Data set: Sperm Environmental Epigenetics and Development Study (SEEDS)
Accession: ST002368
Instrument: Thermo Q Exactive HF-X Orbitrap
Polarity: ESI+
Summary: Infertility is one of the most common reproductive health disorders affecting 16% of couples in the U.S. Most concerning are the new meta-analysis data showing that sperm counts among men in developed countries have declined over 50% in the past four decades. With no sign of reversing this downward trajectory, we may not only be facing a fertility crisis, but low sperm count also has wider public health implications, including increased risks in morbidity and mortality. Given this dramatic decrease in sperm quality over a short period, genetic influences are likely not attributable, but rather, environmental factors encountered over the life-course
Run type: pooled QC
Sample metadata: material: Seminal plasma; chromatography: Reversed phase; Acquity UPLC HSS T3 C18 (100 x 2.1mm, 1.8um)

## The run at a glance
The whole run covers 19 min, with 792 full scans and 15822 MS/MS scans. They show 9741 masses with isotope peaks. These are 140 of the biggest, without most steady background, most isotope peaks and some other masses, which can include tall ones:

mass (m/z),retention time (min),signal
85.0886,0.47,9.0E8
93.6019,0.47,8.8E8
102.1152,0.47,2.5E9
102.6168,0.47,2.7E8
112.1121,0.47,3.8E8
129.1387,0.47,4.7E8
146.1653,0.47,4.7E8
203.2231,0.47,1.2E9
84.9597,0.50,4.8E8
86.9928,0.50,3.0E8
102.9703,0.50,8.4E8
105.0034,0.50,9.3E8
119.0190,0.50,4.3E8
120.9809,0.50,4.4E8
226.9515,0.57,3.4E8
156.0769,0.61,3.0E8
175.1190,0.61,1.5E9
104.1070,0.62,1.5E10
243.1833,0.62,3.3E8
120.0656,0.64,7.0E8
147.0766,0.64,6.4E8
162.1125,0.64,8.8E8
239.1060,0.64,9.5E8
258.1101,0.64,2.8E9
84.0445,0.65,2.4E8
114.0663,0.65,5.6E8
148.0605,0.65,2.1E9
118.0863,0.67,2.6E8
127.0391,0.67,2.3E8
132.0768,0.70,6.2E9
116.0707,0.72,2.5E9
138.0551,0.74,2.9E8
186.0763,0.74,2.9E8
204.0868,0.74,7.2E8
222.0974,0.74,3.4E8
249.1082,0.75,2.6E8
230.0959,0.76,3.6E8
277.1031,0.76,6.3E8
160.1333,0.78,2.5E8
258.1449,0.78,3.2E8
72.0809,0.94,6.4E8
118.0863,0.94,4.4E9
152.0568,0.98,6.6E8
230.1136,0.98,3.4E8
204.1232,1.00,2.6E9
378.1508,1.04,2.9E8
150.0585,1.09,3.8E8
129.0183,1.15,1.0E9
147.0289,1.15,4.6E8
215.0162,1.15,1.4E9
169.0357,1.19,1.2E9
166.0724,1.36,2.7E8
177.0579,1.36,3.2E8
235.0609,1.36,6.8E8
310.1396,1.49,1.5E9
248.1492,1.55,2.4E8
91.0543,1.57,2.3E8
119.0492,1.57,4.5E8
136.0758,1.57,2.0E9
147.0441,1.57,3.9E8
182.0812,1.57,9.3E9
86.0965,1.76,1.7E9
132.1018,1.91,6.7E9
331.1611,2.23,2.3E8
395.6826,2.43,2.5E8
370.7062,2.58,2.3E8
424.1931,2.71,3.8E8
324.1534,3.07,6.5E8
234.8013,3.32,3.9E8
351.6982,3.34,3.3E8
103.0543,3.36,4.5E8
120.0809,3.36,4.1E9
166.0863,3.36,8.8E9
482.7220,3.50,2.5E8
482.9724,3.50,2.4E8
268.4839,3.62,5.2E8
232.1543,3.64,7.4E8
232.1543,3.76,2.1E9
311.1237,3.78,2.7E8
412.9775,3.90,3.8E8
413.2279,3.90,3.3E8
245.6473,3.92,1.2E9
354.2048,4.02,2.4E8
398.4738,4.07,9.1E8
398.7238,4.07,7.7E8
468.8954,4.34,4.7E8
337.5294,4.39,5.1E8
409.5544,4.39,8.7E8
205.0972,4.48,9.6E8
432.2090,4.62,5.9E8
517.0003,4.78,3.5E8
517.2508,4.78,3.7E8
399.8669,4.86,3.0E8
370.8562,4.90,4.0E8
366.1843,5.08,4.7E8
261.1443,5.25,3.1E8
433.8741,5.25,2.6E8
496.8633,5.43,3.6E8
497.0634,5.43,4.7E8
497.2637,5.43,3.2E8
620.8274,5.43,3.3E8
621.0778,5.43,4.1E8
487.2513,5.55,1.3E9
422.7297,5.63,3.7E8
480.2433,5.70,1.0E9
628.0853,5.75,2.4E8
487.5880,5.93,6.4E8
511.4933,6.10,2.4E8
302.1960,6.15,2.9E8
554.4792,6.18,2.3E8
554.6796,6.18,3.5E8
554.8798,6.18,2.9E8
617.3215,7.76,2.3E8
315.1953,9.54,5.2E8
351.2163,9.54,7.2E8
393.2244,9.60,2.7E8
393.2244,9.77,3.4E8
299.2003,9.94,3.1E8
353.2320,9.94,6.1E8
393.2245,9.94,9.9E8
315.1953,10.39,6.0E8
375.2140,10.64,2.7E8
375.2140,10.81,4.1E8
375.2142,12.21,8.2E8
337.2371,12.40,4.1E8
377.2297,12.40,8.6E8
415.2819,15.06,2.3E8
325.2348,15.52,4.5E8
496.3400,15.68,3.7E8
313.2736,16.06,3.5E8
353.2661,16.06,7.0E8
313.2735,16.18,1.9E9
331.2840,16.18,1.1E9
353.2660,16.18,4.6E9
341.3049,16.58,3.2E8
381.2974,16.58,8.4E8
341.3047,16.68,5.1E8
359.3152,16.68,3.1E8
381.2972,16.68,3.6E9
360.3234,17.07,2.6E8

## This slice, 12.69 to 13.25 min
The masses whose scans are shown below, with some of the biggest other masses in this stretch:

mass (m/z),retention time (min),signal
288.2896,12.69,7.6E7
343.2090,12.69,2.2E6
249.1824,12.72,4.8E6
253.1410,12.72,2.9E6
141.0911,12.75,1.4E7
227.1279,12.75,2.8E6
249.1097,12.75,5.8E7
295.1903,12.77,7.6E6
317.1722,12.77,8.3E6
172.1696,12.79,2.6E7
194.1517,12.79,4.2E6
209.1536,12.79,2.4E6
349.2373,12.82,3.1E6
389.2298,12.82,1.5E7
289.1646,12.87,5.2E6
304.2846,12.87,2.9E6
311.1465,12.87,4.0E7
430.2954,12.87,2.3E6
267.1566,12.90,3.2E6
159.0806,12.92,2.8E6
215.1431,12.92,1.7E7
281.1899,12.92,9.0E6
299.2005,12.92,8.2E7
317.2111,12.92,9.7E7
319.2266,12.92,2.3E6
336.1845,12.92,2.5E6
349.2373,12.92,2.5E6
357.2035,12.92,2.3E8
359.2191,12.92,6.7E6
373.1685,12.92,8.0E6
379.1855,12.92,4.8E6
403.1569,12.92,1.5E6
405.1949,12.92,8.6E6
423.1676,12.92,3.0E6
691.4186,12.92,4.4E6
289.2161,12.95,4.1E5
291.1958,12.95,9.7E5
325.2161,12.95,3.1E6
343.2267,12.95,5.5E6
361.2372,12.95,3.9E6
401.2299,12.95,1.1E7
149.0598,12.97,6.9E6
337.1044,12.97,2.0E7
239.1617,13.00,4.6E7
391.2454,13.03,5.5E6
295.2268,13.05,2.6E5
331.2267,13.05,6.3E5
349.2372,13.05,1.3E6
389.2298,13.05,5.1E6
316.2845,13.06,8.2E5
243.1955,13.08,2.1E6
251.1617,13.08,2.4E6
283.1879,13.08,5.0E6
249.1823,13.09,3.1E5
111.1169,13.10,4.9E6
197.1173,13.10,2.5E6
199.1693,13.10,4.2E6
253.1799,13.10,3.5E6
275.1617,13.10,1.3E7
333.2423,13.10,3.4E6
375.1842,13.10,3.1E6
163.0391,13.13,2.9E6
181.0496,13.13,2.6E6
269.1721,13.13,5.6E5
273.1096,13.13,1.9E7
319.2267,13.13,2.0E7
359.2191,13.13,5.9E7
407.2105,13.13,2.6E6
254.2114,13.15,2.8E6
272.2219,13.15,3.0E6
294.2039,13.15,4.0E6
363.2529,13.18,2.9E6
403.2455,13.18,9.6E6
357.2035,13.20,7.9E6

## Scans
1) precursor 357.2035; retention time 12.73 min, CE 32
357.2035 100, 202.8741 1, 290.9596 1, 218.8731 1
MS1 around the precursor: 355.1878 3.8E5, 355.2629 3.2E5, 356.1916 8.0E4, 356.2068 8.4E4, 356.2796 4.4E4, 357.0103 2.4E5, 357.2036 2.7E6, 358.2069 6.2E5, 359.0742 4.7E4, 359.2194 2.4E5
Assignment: Best ion formula, uncertain: C20H30NaO4+. This scan alone may not settle the call.

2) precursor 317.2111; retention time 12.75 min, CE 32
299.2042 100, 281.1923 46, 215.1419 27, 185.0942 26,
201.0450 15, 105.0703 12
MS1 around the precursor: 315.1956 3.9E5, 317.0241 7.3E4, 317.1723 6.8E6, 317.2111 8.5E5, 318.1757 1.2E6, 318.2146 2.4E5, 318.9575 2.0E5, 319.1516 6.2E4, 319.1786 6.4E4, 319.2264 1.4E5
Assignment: Ion formula C20H29O3+; adduct and structure open. May be an in-source fragment. The spectrum may be mixed.

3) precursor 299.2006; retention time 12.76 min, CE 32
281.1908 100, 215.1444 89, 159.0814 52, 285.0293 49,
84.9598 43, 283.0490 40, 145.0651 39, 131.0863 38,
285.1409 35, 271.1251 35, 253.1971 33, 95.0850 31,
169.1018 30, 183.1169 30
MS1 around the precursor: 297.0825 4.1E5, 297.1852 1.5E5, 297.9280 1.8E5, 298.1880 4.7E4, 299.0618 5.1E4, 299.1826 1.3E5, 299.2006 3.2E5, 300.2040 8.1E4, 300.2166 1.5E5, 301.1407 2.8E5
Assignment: Losses from the precursor: H2O to 281.1908. Low-mass fragments fit 169.1018 C13H13+. Formula: undetermined. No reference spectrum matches.

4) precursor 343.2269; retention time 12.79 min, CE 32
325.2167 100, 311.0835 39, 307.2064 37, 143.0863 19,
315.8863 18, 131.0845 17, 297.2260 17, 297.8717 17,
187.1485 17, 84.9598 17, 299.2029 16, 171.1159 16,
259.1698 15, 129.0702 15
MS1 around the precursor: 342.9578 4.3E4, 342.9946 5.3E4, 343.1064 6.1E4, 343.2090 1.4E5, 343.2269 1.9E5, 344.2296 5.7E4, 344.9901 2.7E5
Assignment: Ion formula C22H31O3+; adduct and structure open. (p = 0.99).
Fragment ions:
- 129.0702 C10H9+
- 143.0863 C11H11+
- 187.1485 C14H19+
- 259.1698 C17H23O2+ (loss of C5H8O)
- 307.2064 C22H27O+ (loss of 2 H2O)
- 325.2167 C22H29O2+ (loss of H2O)

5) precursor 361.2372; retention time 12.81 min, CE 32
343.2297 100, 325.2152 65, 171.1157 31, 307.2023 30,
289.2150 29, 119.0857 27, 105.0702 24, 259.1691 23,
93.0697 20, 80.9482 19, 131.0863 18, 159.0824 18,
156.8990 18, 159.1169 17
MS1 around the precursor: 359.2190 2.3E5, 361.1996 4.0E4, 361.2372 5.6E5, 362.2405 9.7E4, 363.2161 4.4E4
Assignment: Ion formula C22H33O4+; adduct and structure open.

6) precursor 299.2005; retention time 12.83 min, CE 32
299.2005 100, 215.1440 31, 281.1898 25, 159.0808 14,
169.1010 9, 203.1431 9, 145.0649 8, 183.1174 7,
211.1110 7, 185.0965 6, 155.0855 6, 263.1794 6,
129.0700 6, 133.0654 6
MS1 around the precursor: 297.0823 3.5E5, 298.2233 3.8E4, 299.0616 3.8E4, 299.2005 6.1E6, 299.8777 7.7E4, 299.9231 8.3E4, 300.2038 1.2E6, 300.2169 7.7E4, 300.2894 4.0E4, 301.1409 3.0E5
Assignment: Ion formula C20H27O2+; adduct and structure open. May be an in-source fragment. (p = 1.00).
Fragment ions:
- 129.0700 C10H9+
- 133.0654 C9H9O+
- 145.0649 C10H9O+
- 155.0855 C12H11+
- 159.0808 C11H11O+
- 169.1010 C13H13+
- 183.1174 C14H15+
- 185.0965 C13H13O+
- 203.1431 C14H19O+ (loss of C6H8O)
- 211.1110 C15H15O+ (loss of C5H12O)
- 215.1440 C15H19O+ (loss of C5H8O)
- 263.1794 C20H23+ (loss of 2 H2O)
- 281.1898 C20H25O+ (loss of H2O)
- 299.2005 precursor

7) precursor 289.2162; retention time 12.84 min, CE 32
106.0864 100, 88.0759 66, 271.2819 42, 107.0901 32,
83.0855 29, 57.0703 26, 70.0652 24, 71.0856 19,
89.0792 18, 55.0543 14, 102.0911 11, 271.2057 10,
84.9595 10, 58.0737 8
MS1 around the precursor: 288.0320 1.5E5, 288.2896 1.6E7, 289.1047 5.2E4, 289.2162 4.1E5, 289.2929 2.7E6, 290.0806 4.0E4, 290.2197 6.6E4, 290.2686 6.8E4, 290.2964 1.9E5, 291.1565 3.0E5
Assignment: Low-mass fragments fit 88.0759 C4H10NO+, 83.0855 C6H11+, 71.0856 C5H11+, 70.0652 C4H8N+, 57.0703 C4H9+, 55.0543 C4H7+. Possible markers: 70.0652 (proline immonium). Formula: undetermined. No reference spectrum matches. The spectrum may be mixed.

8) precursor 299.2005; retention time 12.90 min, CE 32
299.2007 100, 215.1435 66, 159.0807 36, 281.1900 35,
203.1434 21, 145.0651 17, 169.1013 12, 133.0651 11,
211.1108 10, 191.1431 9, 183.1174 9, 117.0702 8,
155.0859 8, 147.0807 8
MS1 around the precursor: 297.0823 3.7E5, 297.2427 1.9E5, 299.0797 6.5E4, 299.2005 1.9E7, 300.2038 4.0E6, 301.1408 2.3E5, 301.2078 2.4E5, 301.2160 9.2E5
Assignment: Ion formula C20H27O2+; adduct and structure open. May be an in-source fragment. (p = 1.00).
Fragment ions:
- 117.0702 C9H9+
- 133.0651 C9H9O+
- 145.0651 C10H9O+
- 147.0807 C10H11O+
- 155.0859 C12H11+
- 159.0807 C11H11O+
- 169.1013 C13H13+
- 183.1174 C14H15+
- 191.1431 C13H19O+
- 203.1434 C14H19O+ (loss of C6H8O)
- 215.1435 C15H19O+ (loss of C5H8O)
- 281.1900 C20H25O+ (loss of H2O)
- 299.2007 precursor

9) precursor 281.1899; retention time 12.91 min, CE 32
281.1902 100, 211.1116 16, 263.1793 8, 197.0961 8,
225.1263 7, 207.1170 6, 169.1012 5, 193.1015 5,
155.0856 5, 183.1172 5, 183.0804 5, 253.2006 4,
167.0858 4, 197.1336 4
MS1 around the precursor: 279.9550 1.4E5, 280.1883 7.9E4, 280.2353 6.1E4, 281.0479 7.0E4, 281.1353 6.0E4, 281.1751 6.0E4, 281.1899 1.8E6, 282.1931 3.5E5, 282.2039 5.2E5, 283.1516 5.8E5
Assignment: Ion formula C20H25O+; adduct and structure open. May be an in-source fragment. (p = 0.97).
Fragment ions:
- 155.0856 C12H11+
- 167.0858 C13H11+
- 169.1012 C13H13+
- 183.0804 C13H11O+ (loss of C7H14)
- 183.1172 C14H15+ (loss of C6H10O)
- 193.1015 C15H13+ (loss of C5H12O)
- 197.0961 C14H13O+ (loss of C6H12)
- 197.1336 C15H17+ (loss of C5H8O)
- 207.1170 C16H15+ (loss of C4H10O)
- 211.1116 C15H15O+ (loss of C5H10)
- 263.1793 C20H23+ (loss of H2O)
- 281.1902 precursor

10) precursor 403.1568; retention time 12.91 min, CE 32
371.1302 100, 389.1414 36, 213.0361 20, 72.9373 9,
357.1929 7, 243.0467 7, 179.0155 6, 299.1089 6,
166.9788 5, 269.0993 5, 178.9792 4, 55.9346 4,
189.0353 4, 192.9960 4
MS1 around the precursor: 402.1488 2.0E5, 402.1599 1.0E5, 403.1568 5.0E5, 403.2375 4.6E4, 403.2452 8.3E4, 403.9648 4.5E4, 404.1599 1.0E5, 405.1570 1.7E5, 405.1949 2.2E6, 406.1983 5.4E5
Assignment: Losses from the precursor: CH4O to 371.1302. Candidate ion formulas, none certain: C16H28N4O4PS+, score 0.09. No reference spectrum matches.

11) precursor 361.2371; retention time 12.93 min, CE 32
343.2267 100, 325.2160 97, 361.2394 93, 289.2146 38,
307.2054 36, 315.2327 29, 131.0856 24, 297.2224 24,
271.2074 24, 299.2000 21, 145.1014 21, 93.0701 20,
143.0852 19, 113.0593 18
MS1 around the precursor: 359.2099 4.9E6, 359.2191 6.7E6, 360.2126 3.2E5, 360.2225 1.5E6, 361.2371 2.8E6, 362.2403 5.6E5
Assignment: Ion formula C22H33O4+; adduct and structure open. (p = 1.00).
Structure candidates for C22H34O5 [M+H-H2O]+, most likely first:
- 0.14 CCCCCC(O)C=CC1C2CC3OCC(C=CCCCC(=O)O)C1C3O2
- 0.05 CCCCCC(O)C=CC1C(O)CC(=O)C1CC=CCC1CC1(C)C(=O)O (in silico)
- 0.04 CCCCCC(O)C=CC1C(CC#CCCCC(=O)O)C(=O)C(C)(C)C1O
- 0.77 other
Fragment ions:
- 93.0701 C7H9+
- 113.0593 C6H9O2+
- 131.0856 C10H11+
- 143.0852 C11H11+
- 145.1014 C11H13+
- 297.2224 C21H29O+ (loss of CH2O2 + H2O)
- 299.2000 C20H27O2+ (loss of C2H6O2)
- 307.2054 C22H27O+ (loss of 3 H2O)
- 315.2327 C21H31O2+ (loss of CH2O2)
- 325.2160 C22H29O2+ (loss of 2 H2O)
- 343.2267 C22H31O3+ (loss of H2O)
- 361.2394 precursor

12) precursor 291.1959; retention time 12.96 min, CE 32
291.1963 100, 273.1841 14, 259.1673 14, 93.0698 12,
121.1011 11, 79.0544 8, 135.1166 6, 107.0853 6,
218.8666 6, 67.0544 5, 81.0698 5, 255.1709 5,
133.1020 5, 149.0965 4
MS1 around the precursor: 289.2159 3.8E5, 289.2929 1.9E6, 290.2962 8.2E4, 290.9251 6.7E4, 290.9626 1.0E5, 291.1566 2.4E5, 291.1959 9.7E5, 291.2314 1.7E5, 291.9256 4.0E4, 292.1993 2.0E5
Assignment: Ion formula C18H27O3+; adduct and structure open. (p = 1.00).
Fragment ions:
- 67.0544 C5H7+
- 79.0544 C6H7+
- 81.0698 C6H9+
- 93.0698 C7H9+
- 107.0853 C8H11+
- 121.1011 C9H13+
- 133.1020 C10H13+
- 135.1166 C10H15+
- 149.0965 C10H13O+
- 273.1841 C18H25O2+ (loss of H2O)
- 291.1963 precursor

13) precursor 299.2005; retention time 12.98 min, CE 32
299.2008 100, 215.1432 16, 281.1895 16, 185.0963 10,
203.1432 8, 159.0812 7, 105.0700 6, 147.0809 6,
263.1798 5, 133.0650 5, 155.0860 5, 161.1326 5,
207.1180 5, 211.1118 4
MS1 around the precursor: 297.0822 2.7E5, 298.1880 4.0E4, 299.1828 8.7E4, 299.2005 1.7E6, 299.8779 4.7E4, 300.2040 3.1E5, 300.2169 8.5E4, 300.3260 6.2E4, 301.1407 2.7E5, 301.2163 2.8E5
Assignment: Ion formula C20H27O2+; adduct and structure open. May be an in-source fragment. (p = 1.00).
Fragment ions:
- 105.0700 C8H9+
- 133.0650 C9H9O+
- 147.0809 C10H11O+
- 155.0860 C12H11+
- 159.0812 C11H11O+
- 161.1326 C12H17+
- 185.0963 C13H13O+
- 203.1432 C14H19O+ (loss of C6H8O)
- 211.1118 C15H15O+ (loss of C5H12O)
- 215.1432 C15H19O+ (loss of C5H8O)
- 263.1798 C20H23+ (loss of 2 H2O)
- 281.1895 C20H25O+ (loss of H2O)
- 299.2008 precursor

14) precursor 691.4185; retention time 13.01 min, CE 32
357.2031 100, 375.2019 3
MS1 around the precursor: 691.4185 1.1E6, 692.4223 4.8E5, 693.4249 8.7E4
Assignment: This mass peaks at the same time as that of scan 1, and together they fit one molecule, C20H30O4, as [M+Na]+ there and [2M+Na]+ here. That would make the ion C40H60NaO8+.
Fragment ions:
- 357.2031 C20H30NaO4+

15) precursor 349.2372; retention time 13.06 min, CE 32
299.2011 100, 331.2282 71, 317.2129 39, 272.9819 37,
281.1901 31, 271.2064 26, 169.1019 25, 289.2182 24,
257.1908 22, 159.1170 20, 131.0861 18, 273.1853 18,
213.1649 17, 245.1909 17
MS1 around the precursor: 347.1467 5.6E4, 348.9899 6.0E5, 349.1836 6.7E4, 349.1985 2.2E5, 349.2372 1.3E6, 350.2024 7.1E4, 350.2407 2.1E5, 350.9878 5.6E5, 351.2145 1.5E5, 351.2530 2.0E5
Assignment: [M+H-H2O]+ of C21H34O5; a weak lead is Prostaglandin E2 methyl ester, CCCCCC(O)C=CC1C(O)CC(=O)C1CC=CCCCC(=O)OC or something close to it. (p = 0.67).
Structure candidates for C21H34O5 [M+H-H2O]+, most likely first:
- 0.35 Prostaglandin E2 methyl ester, CCCCCC(O)C=CC1C(O)CC(=O)C1CC=CCCCC(=O)OC
- 0.04 CCCCCC(O)C=CC1C(O)CC2OC(=CCCCC(=O)OC)CC21
- 0.61 other
Fragment ions:
- 131.0861 C10H11+
- 159.1170 C12H15+
- 169.1019 C13H13+
- 213.1649 C16H21+
- 245.1909 C17H25O+
- 257.1908 C18H25O+ (loss of C3H8O3)
- 271.2064 C19H27O+ (loss of C2H6O3)
- 273.1853 C18H25O2+ (loss of C3H8O2)
- 281.1901 C20H25O+
- 299.2011 C20H27O2+
- 331.2282 C21H31O3+ (loss of H2O)

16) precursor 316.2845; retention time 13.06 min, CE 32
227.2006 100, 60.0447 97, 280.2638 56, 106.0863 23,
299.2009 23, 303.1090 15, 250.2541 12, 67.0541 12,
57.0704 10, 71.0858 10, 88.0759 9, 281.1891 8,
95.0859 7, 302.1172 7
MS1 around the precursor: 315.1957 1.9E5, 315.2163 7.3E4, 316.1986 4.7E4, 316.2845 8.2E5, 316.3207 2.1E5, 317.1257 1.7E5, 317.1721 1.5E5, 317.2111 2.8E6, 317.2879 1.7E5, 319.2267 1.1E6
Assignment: C18H38NO3+; most likely C18H37NO3 as [M+H]+. No structure assigned. (p = 0.82).
Fragment ions:
- 57.0704 C4H9+
- 60.0447 C2H6NO+
- 67.0541 C5H7+
- 71.0858 C5H11+
- 88.0759 C4H10NO+
- 95.0859 C7H11+
- 106.0863 C4H12NO2+
- 227.2006 C14H27O2+ (loss of C4H11NO)
- 250.2541 C17H32N+
- 280.2638 C18H34NO+ (loss of 2 H2O)

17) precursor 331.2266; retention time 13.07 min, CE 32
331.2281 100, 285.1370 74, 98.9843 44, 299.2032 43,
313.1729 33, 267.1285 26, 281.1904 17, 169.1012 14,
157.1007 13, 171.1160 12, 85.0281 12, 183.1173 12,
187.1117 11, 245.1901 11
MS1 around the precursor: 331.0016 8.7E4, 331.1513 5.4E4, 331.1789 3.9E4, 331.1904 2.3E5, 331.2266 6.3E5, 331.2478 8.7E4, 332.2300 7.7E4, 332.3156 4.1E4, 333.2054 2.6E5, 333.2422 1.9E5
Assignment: Elutes with scan 15, and the two masses fit one molecule, C21H34O5, as [M+H-H2O]+ there and [M+H-2H2O]+ here. So this ion is probably C21H31O3+.

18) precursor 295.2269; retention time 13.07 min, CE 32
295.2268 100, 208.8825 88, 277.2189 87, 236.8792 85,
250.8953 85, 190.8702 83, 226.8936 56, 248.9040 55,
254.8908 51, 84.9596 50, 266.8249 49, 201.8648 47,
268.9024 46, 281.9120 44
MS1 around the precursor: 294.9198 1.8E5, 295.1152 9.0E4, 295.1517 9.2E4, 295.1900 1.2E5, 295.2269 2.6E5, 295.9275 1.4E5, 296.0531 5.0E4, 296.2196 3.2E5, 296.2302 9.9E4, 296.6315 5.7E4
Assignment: Best ion formula, uncertain: C18H31O3+. Some main peaks are unassigned, so the spectrum may be mixed. The spectrum may be mixed.

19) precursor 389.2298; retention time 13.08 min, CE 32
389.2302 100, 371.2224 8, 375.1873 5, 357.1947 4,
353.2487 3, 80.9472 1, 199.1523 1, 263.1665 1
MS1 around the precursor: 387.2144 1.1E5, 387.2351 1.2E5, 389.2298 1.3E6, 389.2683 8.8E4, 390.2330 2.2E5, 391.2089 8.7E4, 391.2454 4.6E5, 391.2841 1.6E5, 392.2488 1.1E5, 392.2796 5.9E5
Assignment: Ion formula C21H34NaO5+; adduct and structure open. This scan alone may not settle the call.

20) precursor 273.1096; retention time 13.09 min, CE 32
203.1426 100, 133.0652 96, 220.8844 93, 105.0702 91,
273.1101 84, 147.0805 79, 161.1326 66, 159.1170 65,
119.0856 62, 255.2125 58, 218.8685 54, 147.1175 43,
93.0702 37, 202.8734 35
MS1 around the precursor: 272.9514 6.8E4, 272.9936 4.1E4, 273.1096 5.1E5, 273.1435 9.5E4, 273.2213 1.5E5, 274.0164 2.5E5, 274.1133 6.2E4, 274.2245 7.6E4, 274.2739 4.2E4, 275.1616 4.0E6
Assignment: Ion formula C14H18NaO4+; adduct and structure open. (p = 0.98). Likely class: Benzene and substituted derivatives. Another ion of the same compound would help confirm this.
Fragment ions:
- 93.0702 C7H9+
- 105.0702 C8H9+
- 119.0856 C9H11+
- 133.0652 C9H9O+
- 147.0805 C10H11O+
- 147.1175 C11H15+
- 159.1170 C12H15+
- 161.1326 C12H17+
- 273.1101 precursor

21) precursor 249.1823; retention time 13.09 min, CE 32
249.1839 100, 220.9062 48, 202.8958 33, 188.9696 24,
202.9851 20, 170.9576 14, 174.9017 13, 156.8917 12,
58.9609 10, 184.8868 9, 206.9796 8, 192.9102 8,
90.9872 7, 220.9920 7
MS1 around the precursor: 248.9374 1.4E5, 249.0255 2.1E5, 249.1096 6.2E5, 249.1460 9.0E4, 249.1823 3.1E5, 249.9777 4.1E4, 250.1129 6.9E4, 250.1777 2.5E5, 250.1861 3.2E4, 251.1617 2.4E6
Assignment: Reads as inorganic or metal-containing ion. (p = 0.80) The spectrum may be mixed.

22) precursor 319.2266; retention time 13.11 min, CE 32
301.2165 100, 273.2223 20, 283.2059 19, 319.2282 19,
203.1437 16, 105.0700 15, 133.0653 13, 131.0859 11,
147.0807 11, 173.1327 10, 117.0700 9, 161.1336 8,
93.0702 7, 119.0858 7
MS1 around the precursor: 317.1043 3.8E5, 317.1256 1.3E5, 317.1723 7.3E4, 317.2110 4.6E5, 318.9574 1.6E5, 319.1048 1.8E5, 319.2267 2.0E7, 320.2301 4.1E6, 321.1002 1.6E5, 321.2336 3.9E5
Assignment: Ion formula C20H31O3+; adduct and structure open. (p = 1.00).
Fragment ions:
- 93.0702 C7H9+
- 105.0700 C8H9+
- 117.0700 C9H9+
- 119.0858 C9H11+
- 131.0859 C10H11+
- 133.0653 C9H9O+
- 147.0807 C10H11O+
- 161.1336 C12H17+
- 173.1327 C13H17+
- 203.1437 C14H19O+
- 273.2223 C19H29O+ (loss of CH2O2)
- 283.2059 C20H27O+ (loss of 2 H2O)
- 301.2165 C20H29O2+ (loss of H2O)
- 319.2282 precursor

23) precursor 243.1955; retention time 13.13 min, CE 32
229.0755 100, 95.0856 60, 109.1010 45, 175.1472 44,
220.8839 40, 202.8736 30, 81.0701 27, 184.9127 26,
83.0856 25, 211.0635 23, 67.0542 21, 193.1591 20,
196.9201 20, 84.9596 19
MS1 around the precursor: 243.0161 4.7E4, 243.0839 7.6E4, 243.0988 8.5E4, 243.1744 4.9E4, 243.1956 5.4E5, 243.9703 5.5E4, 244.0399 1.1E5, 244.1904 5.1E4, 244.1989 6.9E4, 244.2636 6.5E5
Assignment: Low-mass fragments fit 109.1010 C8H13+, 95.0856 C7H11+, 83.0856 C6H11+, 81.0701 C6H9+, 67.0542 C5H7+. Formula: undetermined. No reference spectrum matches.

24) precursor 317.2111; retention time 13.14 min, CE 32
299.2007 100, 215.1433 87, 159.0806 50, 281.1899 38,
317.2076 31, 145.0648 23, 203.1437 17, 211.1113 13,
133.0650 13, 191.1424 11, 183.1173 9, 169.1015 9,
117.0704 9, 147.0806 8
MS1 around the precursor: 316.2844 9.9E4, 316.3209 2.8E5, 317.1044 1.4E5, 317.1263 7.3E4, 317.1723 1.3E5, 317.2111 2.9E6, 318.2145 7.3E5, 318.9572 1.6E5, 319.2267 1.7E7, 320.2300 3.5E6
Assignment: Ion formula C20H29O3+; adduct and structure open. (p = 1.00).
Fragment ions:
- 117.0704 C9H9+
- 133.0650 C9H9O+
- 145.0648 C10H9O+
- 147.0806 C10H11O+
- 159.0806 C11H11O+
- 169.1015 C13H13+
- 183.1173 C14H15+
- 191.1424 C13H19O+
- 203.1437 C14H19O+
- 215.1433 C15H19O+
- 281.1899 C20H25O+ (loss of 2 H2O)
- 299.2007 C20H27O2+ (loss of H2O)
- 317.2076 precursor

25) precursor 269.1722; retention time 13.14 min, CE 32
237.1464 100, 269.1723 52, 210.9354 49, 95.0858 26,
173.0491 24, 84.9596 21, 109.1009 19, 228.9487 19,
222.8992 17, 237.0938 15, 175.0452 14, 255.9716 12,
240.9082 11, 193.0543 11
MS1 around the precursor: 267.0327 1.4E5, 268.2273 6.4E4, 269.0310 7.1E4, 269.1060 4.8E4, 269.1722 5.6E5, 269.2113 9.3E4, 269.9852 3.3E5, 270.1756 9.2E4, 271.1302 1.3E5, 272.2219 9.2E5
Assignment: Losses from the precursor: CH4O to 237.1464. Formula: undetermined. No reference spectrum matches.

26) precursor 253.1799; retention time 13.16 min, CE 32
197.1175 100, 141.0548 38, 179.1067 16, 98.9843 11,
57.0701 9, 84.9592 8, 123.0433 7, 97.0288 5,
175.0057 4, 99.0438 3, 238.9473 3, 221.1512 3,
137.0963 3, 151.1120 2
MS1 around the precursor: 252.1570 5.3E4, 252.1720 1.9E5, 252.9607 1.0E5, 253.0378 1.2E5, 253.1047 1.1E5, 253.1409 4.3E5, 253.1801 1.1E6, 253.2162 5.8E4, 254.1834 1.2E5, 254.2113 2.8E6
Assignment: C15H25O3+; most likely C15H24O3 as [M+H]+. No structure assigned. (p = 0.93).
Structure candidates for C15H24O3 [M+H]+, most likely first:
- 0.09 5,7-ditert-butyl-8-oxabicyclo[3.2.1]octane-3,6-dione, CC(C)(C)C1C(=O)C2(C(C)(C)C)CC(=O)CC1O2
- 0.04 CC(C)(C)CC(=O)C=CC=CC(=O)OC(C)(C)C (in silico)
- 0.87 other
Fragment ions:
- 57.0701 C4H9+
- 97.0288 C5H5O2+
- 123.0433 C7H7O2+
- 141.0548 C7H9O3+
- 179.1067 C11H15O2+ (loss of C4H10O)
- 197.1175 C11H17O3+ (loss of C4H8)

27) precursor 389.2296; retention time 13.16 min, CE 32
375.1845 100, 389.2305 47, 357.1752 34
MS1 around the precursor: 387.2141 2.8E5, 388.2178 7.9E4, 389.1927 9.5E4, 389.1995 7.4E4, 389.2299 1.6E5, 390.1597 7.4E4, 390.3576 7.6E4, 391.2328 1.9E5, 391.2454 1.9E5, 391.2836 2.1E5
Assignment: Ion formula C21H34NaO5+; adduct and structure open. This scan alone may not settle the call. Some main peaks are unassigned, so the spectrum may be mixed. The spectrum may be mixed.

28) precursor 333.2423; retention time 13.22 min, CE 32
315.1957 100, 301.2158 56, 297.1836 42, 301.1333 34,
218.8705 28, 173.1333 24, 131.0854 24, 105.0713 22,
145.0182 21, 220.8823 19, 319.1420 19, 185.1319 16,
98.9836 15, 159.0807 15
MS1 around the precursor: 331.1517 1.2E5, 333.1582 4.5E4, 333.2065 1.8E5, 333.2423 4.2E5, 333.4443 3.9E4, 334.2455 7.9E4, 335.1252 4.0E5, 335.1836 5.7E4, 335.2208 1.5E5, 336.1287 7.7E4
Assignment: Ion formula C21H33O3+; adduct and structure open. This scan alone may not settle the call.

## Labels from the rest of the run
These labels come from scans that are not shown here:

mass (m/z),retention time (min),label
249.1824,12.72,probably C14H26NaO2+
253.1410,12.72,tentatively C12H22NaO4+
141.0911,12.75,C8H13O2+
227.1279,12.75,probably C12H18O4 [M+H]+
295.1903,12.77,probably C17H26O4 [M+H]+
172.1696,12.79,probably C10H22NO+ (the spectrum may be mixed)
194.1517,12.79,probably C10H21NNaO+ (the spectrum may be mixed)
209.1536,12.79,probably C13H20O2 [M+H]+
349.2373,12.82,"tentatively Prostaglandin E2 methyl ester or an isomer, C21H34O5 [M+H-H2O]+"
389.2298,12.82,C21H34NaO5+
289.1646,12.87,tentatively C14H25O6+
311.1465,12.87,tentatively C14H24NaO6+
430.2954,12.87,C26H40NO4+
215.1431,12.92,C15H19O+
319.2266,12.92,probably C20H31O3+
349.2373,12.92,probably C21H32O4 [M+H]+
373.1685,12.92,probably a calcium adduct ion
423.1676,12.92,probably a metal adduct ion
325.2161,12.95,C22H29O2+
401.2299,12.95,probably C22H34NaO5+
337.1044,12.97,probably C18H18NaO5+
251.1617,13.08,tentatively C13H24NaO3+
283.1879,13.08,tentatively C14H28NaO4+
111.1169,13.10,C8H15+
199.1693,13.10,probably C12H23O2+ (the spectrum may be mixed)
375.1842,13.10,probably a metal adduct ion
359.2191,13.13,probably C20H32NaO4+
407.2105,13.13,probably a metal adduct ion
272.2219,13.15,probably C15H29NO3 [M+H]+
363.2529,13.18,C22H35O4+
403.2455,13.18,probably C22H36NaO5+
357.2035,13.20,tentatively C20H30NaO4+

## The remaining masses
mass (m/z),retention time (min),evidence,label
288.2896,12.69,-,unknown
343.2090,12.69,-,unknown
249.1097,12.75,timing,probably [M+Na]+ of the molecule that gives 227.1279 (C12H18O4)
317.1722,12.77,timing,probably [M+Na]+ of the molecule that gives 295.1903 (C17H26O4)
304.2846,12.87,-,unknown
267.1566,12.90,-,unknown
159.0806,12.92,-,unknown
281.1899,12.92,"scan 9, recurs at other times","C20H25O+ (perhaps background, or a peak's tail)"
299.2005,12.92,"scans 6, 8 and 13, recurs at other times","C20H27O2+ (perhaps background, or a peak's tail)"
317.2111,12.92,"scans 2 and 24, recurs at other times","probably C20H29O3+ (the spectrum may be mixed) (perhaps background, or a peak's tail)"
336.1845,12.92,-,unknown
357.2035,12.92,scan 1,"tentatively C20H30NaO4+, which with 379.1855 and 691.4186 fits [M+Na]+ of C20H30O4"
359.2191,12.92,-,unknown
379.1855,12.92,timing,probably [M+2Na-H]+ of the molecule that gives 357.2035 (tentatively C20H30O4)
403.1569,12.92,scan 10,unknown
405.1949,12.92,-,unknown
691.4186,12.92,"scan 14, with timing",probably [2M+Na]+ of the molecule that gives 357.2035 (tentatively C20H30O4)
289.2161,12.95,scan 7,unknown
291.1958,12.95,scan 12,C18H27O3+
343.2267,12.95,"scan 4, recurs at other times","C22H31O3+ (perhaps background, or a peak's tail)"
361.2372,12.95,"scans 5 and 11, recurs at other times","probably C22H33O4+ (perhaps background, or a peak's tail)"
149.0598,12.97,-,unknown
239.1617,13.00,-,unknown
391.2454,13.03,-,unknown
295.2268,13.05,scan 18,tentatively C18H31O3+ (the spectrum may be mixed)
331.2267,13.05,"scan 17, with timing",probably [M+H-2H2O]+ of the molecule that gives 349.2372 (tentatively Prostaglandin E2 methyl ester or an isomer)
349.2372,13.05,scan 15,"tentatively Prostaglandin E2 methyl ester or an isomer, C21H34O5 [M+H-H2O]+"
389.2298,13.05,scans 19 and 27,probably C21H34NaO5+
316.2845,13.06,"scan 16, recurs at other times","probably C18H37NO3 [M+H]+ (perhaps background, or a peak's tail)"
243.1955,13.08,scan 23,unknown
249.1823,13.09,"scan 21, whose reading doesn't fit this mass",unknown
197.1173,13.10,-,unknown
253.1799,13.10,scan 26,probably C15H24O3 [M+H]+
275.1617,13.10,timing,probably [M+Na]+ of the molecule that gives 253.1799 (C15H24O3)
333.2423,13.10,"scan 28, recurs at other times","probably C21H33O3+ (perhaps background, or a peak's tail)"
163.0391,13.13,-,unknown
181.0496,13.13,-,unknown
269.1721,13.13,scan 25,unknown
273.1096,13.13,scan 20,probably C14H18NaO4+
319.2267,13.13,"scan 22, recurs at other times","C20H31O3+ (perhaps background, or a peak's tail)"
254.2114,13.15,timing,probably [M+H-H2O]+ of the molecule that gives 272.2219 (C15H29NO3)
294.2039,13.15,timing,probably [M+Na]+ of the molecule that gives 272.2219 (C15H29NO3)

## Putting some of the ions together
- At 12.75 min, 2 masses probably come from one molecule, C12H18O4: 227.1279 [M+H]+ and 249.1097 [M+Na]+.
- At 12.77 min, 2 masses probably come from one molecule, C17H26O4: 295.1903 [M+H]+ and 317.1722 [M+Na]+.
- At 12.92 min, 3 masses probably come from one molecule, C20H30O4: 357.2035 [M+Na]+, 379.1855 [M+2Na-H]+ and 691.4186 [2M+Na]+.
- At 13.05 min, 2 masses probably come from one molecule, tentatively Prostaglandin E2 methyl ester or an isomer (C21H34O5): 349.2372 [M+H-H2O]+ and 331.2267 [M+H-2H2O]+.
- At 13.10 min, 2 masses probably come from one molecule, C15H24O3: 253.1799 [M+H]+ and 275.1617 [M+Na]+.
- At 13.15 min, 3 masses probably come from one molecule, C15H29NO3: 272.2219 [M+H]+, 294.2039 [M+Na]+ and 254.2114 [M+H-H2O]+.